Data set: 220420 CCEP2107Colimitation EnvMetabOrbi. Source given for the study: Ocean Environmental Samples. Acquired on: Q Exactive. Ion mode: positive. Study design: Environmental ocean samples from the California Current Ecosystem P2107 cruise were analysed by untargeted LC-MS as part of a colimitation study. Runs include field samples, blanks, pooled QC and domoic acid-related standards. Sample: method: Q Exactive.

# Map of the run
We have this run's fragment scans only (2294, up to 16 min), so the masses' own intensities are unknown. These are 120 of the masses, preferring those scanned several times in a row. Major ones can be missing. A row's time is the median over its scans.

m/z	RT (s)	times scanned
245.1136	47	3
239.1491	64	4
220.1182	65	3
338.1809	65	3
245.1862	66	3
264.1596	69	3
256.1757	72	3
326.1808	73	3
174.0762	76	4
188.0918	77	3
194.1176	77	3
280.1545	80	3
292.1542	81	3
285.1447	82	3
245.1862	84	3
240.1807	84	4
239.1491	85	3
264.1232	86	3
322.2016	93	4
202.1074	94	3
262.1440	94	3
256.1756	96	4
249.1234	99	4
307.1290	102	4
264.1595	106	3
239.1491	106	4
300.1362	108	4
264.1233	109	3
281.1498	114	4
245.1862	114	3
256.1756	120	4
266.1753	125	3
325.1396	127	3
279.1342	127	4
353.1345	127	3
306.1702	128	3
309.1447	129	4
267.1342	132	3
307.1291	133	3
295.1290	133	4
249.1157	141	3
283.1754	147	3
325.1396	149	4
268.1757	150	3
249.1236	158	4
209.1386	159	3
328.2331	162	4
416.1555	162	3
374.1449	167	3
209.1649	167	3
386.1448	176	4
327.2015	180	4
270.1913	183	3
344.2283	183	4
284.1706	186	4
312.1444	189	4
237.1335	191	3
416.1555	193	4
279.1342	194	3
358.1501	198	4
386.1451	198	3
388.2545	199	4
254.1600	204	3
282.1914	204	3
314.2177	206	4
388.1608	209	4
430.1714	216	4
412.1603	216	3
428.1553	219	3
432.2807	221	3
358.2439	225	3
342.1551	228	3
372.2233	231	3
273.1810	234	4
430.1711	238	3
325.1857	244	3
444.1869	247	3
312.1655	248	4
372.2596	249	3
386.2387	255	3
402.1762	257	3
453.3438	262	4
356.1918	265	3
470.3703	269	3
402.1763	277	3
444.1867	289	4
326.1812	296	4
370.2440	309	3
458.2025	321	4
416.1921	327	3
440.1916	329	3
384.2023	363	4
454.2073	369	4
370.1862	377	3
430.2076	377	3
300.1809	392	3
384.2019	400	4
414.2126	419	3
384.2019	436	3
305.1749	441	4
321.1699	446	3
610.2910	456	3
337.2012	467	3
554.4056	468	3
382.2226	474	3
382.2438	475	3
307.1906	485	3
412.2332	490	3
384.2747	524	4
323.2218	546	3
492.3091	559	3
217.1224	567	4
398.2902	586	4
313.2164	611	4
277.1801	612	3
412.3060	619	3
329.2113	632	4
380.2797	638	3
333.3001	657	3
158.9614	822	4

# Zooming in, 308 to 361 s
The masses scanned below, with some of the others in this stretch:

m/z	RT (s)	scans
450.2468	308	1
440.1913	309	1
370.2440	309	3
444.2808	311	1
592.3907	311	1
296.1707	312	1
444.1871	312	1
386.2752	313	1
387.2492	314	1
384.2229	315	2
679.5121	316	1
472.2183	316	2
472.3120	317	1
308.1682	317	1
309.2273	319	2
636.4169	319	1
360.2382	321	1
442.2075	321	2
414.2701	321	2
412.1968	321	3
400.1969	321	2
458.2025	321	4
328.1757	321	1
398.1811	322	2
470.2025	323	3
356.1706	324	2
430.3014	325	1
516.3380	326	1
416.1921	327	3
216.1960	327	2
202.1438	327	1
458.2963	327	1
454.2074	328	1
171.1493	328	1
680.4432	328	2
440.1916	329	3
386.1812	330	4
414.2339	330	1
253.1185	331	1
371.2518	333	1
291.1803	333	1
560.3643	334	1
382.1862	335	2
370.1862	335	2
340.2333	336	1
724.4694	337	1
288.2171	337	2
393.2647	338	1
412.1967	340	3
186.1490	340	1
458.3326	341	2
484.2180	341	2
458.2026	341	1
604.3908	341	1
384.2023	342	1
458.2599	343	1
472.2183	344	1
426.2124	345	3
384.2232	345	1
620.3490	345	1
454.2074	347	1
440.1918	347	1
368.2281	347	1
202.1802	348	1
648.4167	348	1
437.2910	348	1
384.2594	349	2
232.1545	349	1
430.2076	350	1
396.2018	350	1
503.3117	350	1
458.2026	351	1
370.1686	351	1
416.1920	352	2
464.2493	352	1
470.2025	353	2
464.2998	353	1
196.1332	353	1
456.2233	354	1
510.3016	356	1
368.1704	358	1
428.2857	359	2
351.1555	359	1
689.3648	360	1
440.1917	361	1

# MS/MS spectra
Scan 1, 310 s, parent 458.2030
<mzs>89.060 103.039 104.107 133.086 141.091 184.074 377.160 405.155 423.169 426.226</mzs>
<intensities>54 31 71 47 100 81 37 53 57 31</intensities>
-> Tentative formulas, best first: C21H32NO10+, score 0.51. Assuming C21H32NO10+: fragment formulas: 405.155 C21H25O8+, 377.160 C20H25O7+, 141.091 C8H13O2+, 133.086 C6H13O3+, 103.039 C4H7O3+, 89.060 C4H9O2+. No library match.

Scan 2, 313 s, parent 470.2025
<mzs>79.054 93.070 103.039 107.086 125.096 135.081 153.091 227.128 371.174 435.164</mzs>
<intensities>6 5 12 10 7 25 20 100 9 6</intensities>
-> Likely formula C22H28O10 ([M+NH4]+, ion C22H32NO10+).
Peak assignments:
  79.054: C6H7+
  93.070: C7H9+
  103.039: C4H7O3+
  107.086: C8H11+
  125.096: C8H13O+
  135.081: C9H11O+
  153.091: C9H13O2+
  227.128: C12H19O4+
  435.164: C22H27O9+

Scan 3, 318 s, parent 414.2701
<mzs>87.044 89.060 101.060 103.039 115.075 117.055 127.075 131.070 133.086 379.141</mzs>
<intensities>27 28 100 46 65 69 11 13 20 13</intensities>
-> Likely formula C18H36O9 ([M+NH4]+, ion C18H40NO9+).
Peak assignments:
  87.044: C4H7O2+
  89.060: C4H9O2+
  101.060: C5H9O2+
  103.039: C4H7O3+
  115.075: C6H11O2+
  117.055: C5H9O3+
  127.075: C7H11O2+
  131.070: C6H11O3+
  133.086: C6H13O3+

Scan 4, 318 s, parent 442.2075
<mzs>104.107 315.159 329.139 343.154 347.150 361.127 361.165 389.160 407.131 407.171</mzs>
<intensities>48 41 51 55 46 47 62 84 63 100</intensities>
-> Ion formula C21H32NO9+; adduct and structure open.
Peak assignments:
  315.159: C19H23O4+
  329.139: C19H21O5+
  343.154: C20H23O5+
  347.150: C19H23O6+
  361.165: C20H25O6+
  389.160: C21H25O7+
  407.171: C21H27O8+

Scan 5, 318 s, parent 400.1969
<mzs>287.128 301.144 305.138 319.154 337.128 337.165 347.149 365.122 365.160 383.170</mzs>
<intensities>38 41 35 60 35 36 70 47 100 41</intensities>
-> Ion formula C19H30NO8+; adduct and structure open.
Peak assignments:
  287.128: C17H19O4+
  301.144: C18H21O4+
  305.138: C17H21O5+
  319.154: C18H23O5+
  337.128: C17H21O7+
  337.165: C18H25O6+
  347.149: C19H23O6+
  365.160: C19H25O7+
  383.170: C19H27O8+

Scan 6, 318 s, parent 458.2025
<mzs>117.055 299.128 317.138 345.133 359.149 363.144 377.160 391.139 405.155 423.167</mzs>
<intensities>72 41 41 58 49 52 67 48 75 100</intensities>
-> Likely formula C21H28O10 ([M+NH4]+, ion C21H32NO10+).
Peak assignments:
  117.055: C5H9O3+
  299.128: C18H19O4+
  317.138: C18H21O5+
  345.133: C19H21O6+
  359.149: C20H23O6+
  363.144: C19H23O7+
  377.160: C20H25O7+
  391.139: C20H23O8+
  405.155: C21H25O8+

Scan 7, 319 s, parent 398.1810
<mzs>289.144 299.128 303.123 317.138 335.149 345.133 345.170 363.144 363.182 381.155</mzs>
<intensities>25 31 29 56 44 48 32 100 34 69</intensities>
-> Likely formula C19H24O8 ([M+NH4]+, ion C19H28NO8+).
Peak assignments:
  289.144: C17H21O4+
  299.128: C18H19O4+
  303.123: C17H19O5+
  317.138: C18H21O5+
  335.149: C18H23O6+
  345.133: C19H21O6+
  363.144: C19H23O7+
  381.155: C19H25O8+

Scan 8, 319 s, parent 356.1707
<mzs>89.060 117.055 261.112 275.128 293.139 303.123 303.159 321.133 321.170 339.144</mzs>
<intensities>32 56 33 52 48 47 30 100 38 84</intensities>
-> Ion formula C17H26NO7+; adduct and structure open.
Peak assignments:
  89.060: C4H9O2+
  117.055: C5H9O3+
  261.112: C15H17O4+
  275.128: C16H19O4+
  293.139: C16H21O5+
  303.123: C17H19O5+
  321.133: C17H21O6+
  339.144: C17H23O7+

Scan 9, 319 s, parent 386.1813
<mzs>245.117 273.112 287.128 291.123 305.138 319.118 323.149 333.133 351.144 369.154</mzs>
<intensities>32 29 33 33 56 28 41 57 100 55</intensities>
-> Likely formula C18H24O8 ([M+NH4]+, ion C18H28NO8+).
Peak assignments:
  245.117: C15H17O3+
  273.112: C16H17O4+
  287.128: C17H19O4+
  291.123: C16H19O5+
  305.138: C17H21O5+
  319.118: C17H19O6+
  323.149: C17H23O6+
  333.133: C18H21O6+
  351.144: C18H23O7+
  369.154: C18H25O8+

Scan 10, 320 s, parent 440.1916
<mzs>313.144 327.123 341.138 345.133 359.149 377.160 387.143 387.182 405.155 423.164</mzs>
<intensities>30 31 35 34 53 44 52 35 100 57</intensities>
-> Likely formula C21H26O9 ([M+NH4]+, ion C21H30NO9+).
Peak assignments:
  313.144: C19H21O4+
  327.123: C19H19O5+
  341.138: C20H21O5+
  345.133: C19H21O6+
  359.149: C20H23O6+
  377.160: C20H25O7+
  387.143: C21H23O7+
  405.155: C21H25O8+

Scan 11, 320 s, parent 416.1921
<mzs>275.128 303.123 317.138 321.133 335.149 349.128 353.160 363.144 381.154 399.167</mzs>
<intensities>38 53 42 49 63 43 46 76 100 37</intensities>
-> Likely formula C19H26O9 ([M+NH4]+, ion C19H30NO9+).
Peak assignments:
  275.128: C16H19O4+
  303.123: C17H19O5+
  317.138: C18H21O5+
  321.133: C17H21O6+
  335.149: C18H23O6+
  349.128: C18H21O7+
  353.160: C18H25O7+
  363.144: C19H23O7+
  381.154: C19H25O8+

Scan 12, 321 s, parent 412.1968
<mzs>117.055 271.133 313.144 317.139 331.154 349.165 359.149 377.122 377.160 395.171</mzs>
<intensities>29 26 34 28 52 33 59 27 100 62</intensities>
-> Likely formula C20H26O8 ([M+NH4]+, ion C20H30NO8+).
Peak assignments:
  117.055: C5H9O3+
  271.133: C17H19O3+
  313.144: C19H21O4+
  317.139: C18H21O5+
  331.154: C19H23O5+
  349.165: C19H25O6+
  359.149: C20H23O6+
  377.160: C20H25O7+
  395.171: C20H27O8+

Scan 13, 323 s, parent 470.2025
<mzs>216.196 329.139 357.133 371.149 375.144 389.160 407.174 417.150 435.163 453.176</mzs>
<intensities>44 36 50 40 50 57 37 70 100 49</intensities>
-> Ion formula C22H32NO10+; adduct and structure open.
Peak assignments:
  216.196: C12H26NO2+
  329.139: C19H21O5+
  357.133: C20H21O6+
  371.149: C21H23O6+
  375.144: C20H23O7+
  389.160: C21H25O7+
  453.176: C22H29O10+

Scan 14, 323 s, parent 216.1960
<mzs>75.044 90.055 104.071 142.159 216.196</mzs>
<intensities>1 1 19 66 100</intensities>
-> Likely formula C12H25NO2 ([M+H]+, ion C12H26NO2+). Class: Carboxylic acids and derivatives.
Peak assignments:
  104.071: C4H10NO2+
  142.159: C9H20N+
  216.196: C12H26NO2+ (precursor)

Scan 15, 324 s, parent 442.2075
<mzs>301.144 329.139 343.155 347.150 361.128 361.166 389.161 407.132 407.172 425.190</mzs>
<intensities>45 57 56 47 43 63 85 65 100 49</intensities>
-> Ion formula C21H32NO9+; adduct and structure open.
Peak assignments:
  301.144: C18H21O4+
  329.139: C19H21O5+
  343.155: C20H23O5+
  347.150: C19H23O6+
  361.128: C19H21O7+
  361.166: C20H25O6+
  389.161: C21H25O7+

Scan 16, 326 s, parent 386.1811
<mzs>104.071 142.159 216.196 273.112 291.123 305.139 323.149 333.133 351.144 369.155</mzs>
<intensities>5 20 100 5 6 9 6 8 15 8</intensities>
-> Ion formula C18H28NO8+; adduct and structure open.

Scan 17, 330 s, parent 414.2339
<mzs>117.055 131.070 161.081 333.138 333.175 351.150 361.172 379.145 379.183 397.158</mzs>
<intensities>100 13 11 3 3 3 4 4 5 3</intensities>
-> [M+NH4]+ of C17H32O10; a weak lead is COC(=O)CCOCCOCCOCCOCCOCCOCC(=O)OC or something close to it. Class: Carboxylic acids and derivatives.
Peak assignments:
  117.055: C5H9O3+
  131.070: C6H11O3+
  161.081: C7H13O4+
Chance of each structure for C17H32O10 [M+NH4]+:
  COC(=O)CCOCCOCCOCCOCCOCCOCC(=O)OC, p=26%
  COC(=O)CCOCCOCCOCCOCCOCCOCCC(=O)O, p=5%
  something else, p=69%

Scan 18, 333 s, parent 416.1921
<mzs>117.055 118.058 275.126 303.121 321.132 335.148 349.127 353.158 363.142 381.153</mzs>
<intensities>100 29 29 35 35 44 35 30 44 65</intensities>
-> Ion formula C19H30NO9+; adduct and structure open. This ion alone may not settle the call.

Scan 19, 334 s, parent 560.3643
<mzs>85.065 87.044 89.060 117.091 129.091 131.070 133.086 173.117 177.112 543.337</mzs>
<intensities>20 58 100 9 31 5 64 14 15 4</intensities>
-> Likely formula C25H50O12 ([M+NH4]+, ion C25H54NO12+).
Peak assignments:
  85.065: C5H9O+
  87.044: C4H7O2+
  89.060: C4H9O2+
  117.091: C6H13O2+
  129.091: C7H13O2+
  131.070: C6H11O3+
  133.086: C6H13O3+
  173.117: C9H17O3+
  177.112: C8H17O4+
  543.337: C25H51O12+
Chance of each structure for C25H50O12 [M+NH4]+:
  C=CCOCCOCCOCCOCCOCCOCCOCCOCCOCCOCCOCCO, p=44%
  CC(C)(C)OC(=O)CCOCCOCCOCCOCCOCCOCCOCCOCCOCCO, p=5%
  C=C(C)OCCOCCOCCOCCOCCOCCOCCOCCOCCOCCOCCO (in silico), p=3%
  something else, p=48%

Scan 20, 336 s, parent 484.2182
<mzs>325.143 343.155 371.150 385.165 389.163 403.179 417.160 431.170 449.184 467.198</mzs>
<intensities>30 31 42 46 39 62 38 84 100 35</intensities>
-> Ion formula C23H34NO10+; adduct and structure open.
Peak assignments:
  325.143: C20H21O4+
  343.155: C20H23O5+
  371.150: C21H23O6+
  385.165: C22H25O6+
  431.170: C23H27O8+

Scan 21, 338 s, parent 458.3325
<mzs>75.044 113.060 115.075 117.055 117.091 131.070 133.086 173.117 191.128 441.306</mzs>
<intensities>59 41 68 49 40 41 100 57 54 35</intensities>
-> Likely formula C21H44O9 ([M+NH4]+, ion C21H48NO9+).
Peak assignments:
  75.044: C3H7O2+
  113.060: C6H9O2+
  115.075: C6H11O2+
  117.055: C5H9O3+
  117.091: C6H13O2+
  131.070: C6H11O3+
  133.086: C6H13O3+
  173.117: C9H17O3+
  191.128: C9H19O4+
  441.306: C21H45O9+

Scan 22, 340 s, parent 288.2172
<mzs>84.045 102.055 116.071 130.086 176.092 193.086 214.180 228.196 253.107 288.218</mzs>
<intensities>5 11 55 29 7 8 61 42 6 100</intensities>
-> Ion formula C15H30NO4+; adduct and structure open.
Peak assignments:
  84.045: C4H6NO+
  102.055: C4H8NO2+
  116.071: C5H10NO2+
  130.086: C6H12NO2+
  176.092: C7H14NO4+
  214.180: C12H24NO2+
  228.196: C13H26NO2+
  288.218: C15H30NO4+ (precursor)

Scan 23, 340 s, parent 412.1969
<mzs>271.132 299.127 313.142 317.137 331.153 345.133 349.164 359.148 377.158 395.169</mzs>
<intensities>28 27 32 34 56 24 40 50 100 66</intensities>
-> Likely formula C20H26O8 ([M+NH4]+, ion C20H30NO8+).

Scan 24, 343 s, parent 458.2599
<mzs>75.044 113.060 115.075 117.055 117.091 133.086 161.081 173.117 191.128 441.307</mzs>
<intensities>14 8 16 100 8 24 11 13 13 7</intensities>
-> Likely formula C19H36O11 ([M+NH4]+, ion C19H40NO11+).
Peak assignments:
  75.044: C3H7O2+
  113.060: C6H9O2+
  115.075: C6H11O2+
  117.055: C5H9O3+
  117.091: C6H13O2+
  133.086: C6H13O3+
  161.081: C7H13O4+
  173.117: C9H17O3+
  191.128: C9H19O4+
Chance of each structure:
  NOCCOCCOCCOCCOCCOCCOCCOCCOCCC(=O)O as [M+H]+, p=11%
  COC(=O)CCOCCOCCOCCOCCOCCOCCOCC(=O)OC as [M+NH4]+, p=4%
  something else, p=85%

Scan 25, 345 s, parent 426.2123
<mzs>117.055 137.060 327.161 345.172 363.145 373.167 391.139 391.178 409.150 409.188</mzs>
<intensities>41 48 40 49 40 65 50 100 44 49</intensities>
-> Tentative composition C21H32NO8+. This scan alone may not settle the call.

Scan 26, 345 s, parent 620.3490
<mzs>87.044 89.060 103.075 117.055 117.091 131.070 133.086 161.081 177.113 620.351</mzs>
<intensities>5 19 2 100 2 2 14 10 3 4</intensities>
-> Tentatively COC(=O)COCCOCCOCCOCCOCCOCCOCCOCCOCCOCCOCC(=O)OC (C26H50O15, [M+NH4]+). Class: Carboxylic acids and derivatives.
Peak assignments:
  87.044: C4H7O2+
  89.060: C4H9O2+
  117.055: C5H9O3+
  133.086: C6H13O3+
  161.081: C7H13O4+
  620.351: C26H54NO15+ (precursor)
Chance of each structure for C26H50O15 [M+NH4]+:
  COC(=O)COCCOCCOCCOCCOCCOCCOCCOCCOCCOCCOCC(=O)OC, p=60%
  O=C(O)CCOCCOCCOCCOCCOCCOCCOCCOCCOCCOCCOCCC(=O)O, p=4%
  something else, p=36%

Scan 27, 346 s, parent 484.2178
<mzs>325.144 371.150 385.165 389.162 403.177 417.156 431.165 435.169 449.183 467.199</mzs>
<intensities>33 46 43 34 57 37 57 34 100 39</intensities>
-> Likely formula C23H30O10 ([M+NH4]+, ion C23H34NO10+).

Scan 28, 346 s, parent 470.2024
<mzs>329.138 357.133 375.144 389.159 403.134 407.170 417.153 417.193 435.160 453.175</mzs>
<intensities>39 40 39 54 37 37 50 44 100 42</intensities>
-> Likely formula C22H28O10 ([M+NH4]+, ion C22H32NO10+).
Peak assignments:
  329.138: C19H21O5+
  357.133: C20H21O6+
  375.144: C20H23O7+
  389.159: C21H25O7+
  407.170: C21H27O8+
  453.175: C22H29O10+

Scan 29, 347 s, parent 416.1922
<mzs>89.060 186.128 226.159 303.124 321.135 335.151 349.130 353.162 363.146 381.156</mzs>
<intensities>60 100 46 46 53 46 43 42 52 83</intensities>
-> Ion formula C19H30NO9+; adduct and structure open.

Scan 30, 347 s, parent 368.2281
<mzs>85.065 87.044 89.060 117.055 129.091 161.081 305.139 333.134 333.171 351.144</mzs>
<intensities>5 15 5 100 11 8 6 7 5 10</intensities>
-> [M+NH4]+ of C16H30O8; a weak lead is C=CCOCCOCCOCCOCCOCCOCC(=O)OC or something close to it. Class: Carboxylic acids and derivatives.
Peak assignments:
  85.065: C5H9O+
  87.044: C4H7O2+
  89.060: C4H9O2+
  117.055: C5H9O3+
  129.091: C7H13O2+
  161.081: C7H13O4+
Chance of each structure for C16H30O8 [M+NH4]+:
  C=CCOCCOCCOCCOCCOCCOCC(=O)OC, p=37%
  something else, p=63%

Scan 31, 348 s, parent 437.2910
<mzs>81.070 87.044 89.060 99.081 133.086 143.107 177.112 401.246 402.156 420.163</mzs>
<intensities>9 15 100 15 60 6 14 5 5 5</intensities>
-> Small ions: 143.107 C8H15O2+, 133.086 C6H13O3+, 99.081 C6H11O+, 89.060 C4H9O2+, 87.044 C4H7O2+, 81.070 C6H9+. Tentative formulas, best first: C25H41O6+, score 0.10. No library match.

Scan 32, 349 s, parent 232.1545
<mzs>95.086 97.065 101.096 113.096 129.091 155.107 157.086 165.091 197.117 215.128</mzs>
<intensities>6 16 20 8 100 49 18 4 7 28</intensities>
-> Ion formula C11H22NO4+; adduct and structure open.
Peak assignments:
  95.086: C7H11+
  97.065: C6H9O+
  101.096: C6H13O+
  113.096: C7H13O+
  129.091: C7H13O2+
  155.107: C9H15O2+
  157.086: C8H13O3+
  197.117: C11H17O3+
  215.128: C11H19O4+

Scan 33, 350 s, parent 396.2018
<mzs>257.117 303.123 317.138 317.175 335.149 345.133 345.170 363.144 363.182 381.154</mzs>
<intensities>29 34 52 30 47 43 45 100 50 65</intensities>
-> Likely formula C20H26O7 ([M+NH4]+, ion C20H30NO7+).
Peak assignments:
  303.123: C17H19O5+
  317.138: C18H21O5+
  317.175: C19H25O4+
  335.149: C18H23O6+

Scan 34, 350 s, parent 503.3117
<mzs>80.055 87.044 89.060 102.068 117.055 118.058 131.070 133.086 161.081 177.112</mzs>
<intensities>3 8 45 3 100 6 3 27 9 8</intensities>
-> Small ions: 161.081 C7H13O4+, 133.086 C6H13O3+, 117.055 C5H9O3+, 89.060 C4H9O2+, 87.044 C4H7O2+. No formula scored well. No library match.

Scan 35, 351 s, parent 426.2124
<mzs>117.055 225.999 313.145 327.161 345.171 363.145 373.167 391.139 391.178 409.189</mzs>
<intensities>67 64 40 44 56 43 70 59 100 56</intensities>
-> Ion formula C21H32NO8+; adduct and structure open.

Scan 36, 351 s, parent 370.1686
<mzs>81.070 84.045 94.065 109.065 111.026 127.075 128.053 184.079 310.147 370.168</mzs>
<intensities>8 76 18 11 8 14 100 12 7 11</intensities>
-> Likely formula C18H27NO5S ([M+H]+, ion C18H28NO5S+).
Peak assignments:
  81.070: C6H9+
  84.045: C4H6NO+
  94.065: C6H8N+
  109.065: C7H9O+
  111.026: C6H7S+
  127.075: C7H11O2+
  128.053: C6H10NS+
  184.079: C9H14NOS+
  310.147: C16H24NO3S+
  370.168: C18H28NO5S+ (precursor)

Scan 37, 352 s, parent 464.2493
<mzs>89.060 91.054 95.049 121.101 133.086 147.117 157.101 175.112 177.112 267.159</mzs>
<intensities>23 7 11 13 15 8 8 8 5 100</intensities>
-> Likely formula C21H34O10 ([M+NH4]+, ion C21H38NO10+).
Peak assignments:
  89.060: C4H9O2+
  91.054: C7H7+
  95.049: C6H7O+
  121.101: C9H13+
  133.086: C6H13O3+
  147.117: C11H15+
  157.101: C12H13+
  175.112: C12H15O+
  177.112: C8H17O4+
  267.159: C15H23O4+

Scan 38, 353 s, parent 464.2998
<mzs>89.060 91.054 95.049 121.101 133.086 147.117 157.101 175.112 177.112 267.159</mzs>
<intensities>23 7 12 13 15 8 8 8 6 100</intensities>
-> Small ions: 157.101 C12H13+, 147.117 C11H15+, 133.086 C6H13O3+, 121.101 C9H13+, 95.049 C6H7O+, 91.054 C7H7+, 89.060 C4H9O2+. Tentative formulas, best first: C26H42NO6+, score 0.36. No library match.

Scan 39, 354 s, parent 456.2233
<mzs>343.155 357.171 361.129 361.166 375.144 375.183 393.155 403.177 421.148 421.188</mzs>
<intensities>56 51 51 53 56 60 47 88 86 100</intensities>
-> Likely formula C22H30O9 ([M+NH4]+, ion C22H34NO9+).

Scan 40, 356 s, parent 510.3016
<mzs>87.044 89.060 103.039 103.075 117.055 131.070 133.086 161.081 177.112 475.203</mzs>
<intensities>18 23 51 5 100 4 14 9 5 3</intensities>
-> Small ions: 161.081 C7H13O4+, 133.086 C6H13O3+, 117.055 C5H9O3+, 103.075 C5H11O2+, 103.039 C4H7O3+, 89.060 C4H9O2+, 87.044 C4H7O2+. Tentative formulas, best first: C24H49NO6PS+, score 0.11. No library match.

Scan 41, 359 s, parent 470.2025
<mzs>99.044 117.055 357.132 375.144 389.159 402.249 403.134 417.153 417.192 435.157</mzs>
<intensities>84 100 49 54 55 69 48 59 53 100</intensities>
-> Likely formula C22H28O10 ([M+NH4]+, ion C22H32NO10+).

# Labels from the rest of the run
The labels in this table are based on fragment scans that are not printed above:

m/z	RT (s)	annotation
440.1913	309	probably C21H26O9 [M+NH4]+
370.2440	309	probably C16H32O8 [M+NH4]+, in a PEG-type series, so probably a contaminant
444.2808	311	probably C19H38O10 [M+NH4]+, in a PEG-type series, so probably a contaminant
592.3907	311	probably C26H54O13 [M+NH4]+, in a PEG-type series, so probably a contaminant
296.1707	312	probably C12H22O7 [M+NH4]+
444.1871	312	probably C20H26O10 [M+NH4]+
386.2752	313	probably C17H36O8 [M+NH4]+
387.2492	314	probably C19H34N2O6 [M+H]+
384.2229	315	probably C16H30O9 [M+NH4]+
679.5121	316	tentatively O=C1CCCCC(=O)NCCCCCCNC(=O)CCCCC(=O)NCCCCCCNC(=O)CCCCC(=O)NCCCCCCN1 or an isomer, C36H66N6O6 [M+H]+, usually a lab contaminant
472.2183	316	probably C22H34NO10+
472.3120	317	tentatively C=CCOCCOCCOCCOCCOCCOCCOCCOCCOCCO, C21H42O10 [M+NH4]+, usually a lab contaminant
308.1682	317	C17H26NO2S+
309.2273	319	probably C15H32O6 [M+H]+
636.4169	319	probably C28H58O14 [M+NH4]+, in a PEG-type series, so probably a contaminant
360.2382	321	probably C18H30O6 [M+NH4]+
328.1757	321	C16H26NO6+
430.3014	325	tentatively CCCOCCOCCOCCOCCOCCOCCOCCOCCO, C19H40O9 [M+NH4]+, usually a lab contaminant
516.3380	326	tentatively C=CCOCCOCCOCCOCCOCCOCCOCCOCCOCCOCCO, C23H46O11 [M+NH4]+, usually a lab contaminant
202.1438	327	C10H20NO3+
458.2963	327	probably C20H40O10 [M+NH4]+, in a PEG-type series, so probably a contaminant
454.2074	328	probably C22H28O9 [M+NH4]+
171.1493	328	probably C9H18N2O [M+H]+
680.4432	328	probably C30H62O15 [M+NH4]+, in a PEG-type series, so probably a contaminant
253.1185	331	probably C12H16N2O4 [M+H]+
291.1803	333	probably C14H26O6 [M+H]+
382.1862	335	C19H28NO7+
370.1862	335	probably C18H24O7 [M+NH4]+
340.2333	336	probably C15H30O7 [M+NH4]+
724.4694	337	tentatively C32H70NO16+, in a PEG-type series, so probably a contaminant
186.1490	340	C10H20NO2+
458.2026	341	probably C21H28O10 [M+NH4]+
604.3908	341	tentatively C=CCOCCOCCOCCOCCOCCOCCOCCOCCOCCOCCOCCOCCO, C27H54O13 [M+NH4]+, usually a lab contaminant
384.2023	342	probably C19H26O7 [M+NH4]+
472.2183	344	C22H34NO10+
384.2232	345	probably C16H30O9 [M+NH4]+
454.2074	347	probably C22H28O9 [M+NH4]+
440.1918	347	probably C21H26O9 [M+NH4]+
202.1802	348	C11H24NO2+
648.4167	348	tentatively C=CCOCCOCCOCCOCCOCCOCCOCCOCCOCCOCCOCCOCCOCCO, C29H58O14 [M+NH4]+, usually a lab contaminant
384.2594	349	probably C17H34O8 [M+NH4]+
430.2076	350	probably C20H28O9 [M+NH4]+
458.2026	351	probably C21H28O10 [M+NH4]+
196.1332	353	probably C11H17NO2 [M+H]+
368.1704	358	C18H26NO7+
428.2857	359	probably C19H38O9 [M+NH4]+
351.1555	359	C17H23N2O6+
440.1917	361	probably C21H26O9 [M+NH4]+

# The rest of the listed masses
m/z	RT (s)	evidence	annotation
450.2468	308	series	probably an ethoxylated polymer, one of a series with steps of C2H4O
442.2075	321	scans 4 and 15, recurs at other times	C21H32NO9+ (perhaps background, or a peak's tail)
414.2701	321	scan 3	probably C18H36O9 [M+NH4]+, in a PEG-type series, so probably a contaminant
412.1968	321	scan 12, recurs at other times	probably C20H26O8 [M+NH4]+ (perhaps background, or a peak's tail)
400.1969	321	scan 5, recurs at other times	C19H30NO8+ (perhaps background, or a peak's tail)
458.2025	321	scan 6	probably C21H28O10 [M+NH4]+
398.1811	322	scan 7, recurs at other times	probably C19H24O8 [M+NH4]+ (perhaps background, or a peak's tail)
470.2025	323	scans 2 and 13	probably C22H28O10 [M+NH4]+
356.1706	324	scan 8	C17H26NO7+
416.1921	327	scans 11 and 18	probably C19H26O9 [M+NH4]+
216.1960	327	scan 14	probably C12H25NO2 [M+H]+
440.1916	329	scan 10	probably C21H26O9 [M+NH4]+
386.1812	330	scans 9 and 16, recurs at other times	probably C18H24O8 [M+NH4]+ (perhaps background, or a peak's tail)
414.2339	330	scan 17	tentatively COC(=O)CCOCCOCCOCCOCCOCCOCC(=O)OC or an isomer, C17H32O10 [M+NH4]+, usually a lab contaminant
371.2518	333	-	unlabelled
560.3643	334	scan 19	probably C25H50O12 [M+NH4]+, in a PEG-type series, so probably a contaminant
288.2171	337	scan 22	C15H30NO4+
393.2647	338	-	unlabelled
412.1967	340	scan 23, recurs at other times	probably C20H26O8 [M+NH4]+ (perhaps background, or a peak's tail)
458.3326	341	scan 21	probably C21H44O9 [M+NH4]+
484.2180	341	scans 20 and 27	probably C23H30O10 [M+NH4]+
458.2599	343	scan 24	probably C19H36O11 [M+NH4]+, in a PEG-type series, so probably a contaminant
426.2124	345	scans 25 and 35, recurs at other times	tentatively C21H32NO8+ (perhaps background, or a peak's tail)
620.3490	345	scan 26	tentatively COC(=O)COCCOCCOCCOCCOCCOCCOCCOCCOCCOCCOCC(=O)OC, C26H50O15 [M+NH4]+, usually a lab contaminant
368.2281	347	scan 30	tentatively C=CCOCCOCCOCCOCCOCCOCC(=O)OC or an isomer, C16H30O8 [M+NH4]+, usually a lab contaminant
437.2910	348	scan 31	unlabelled
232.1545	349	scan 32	C11H22NO4+
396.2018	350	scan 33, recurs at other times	probably C20H26O7 [M+NH4]+ (perhaps background, or a peak's tail)
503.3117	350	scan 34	unlabelled
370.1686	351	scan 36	probably C18H27NO5S [M+H]+
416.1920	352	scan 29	probably C19H30NO9+
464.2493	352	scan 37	probably C21H34O10 [M+NH4]+
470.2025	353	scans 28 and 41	probably C22H28O10 [M+NH4]+
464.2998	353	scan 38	unlabelled
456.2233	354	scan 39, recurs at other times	probably C22H30O9 [M+NH4]+ (perhaps background, or a peak's tail)
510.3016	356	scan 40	unlabelled
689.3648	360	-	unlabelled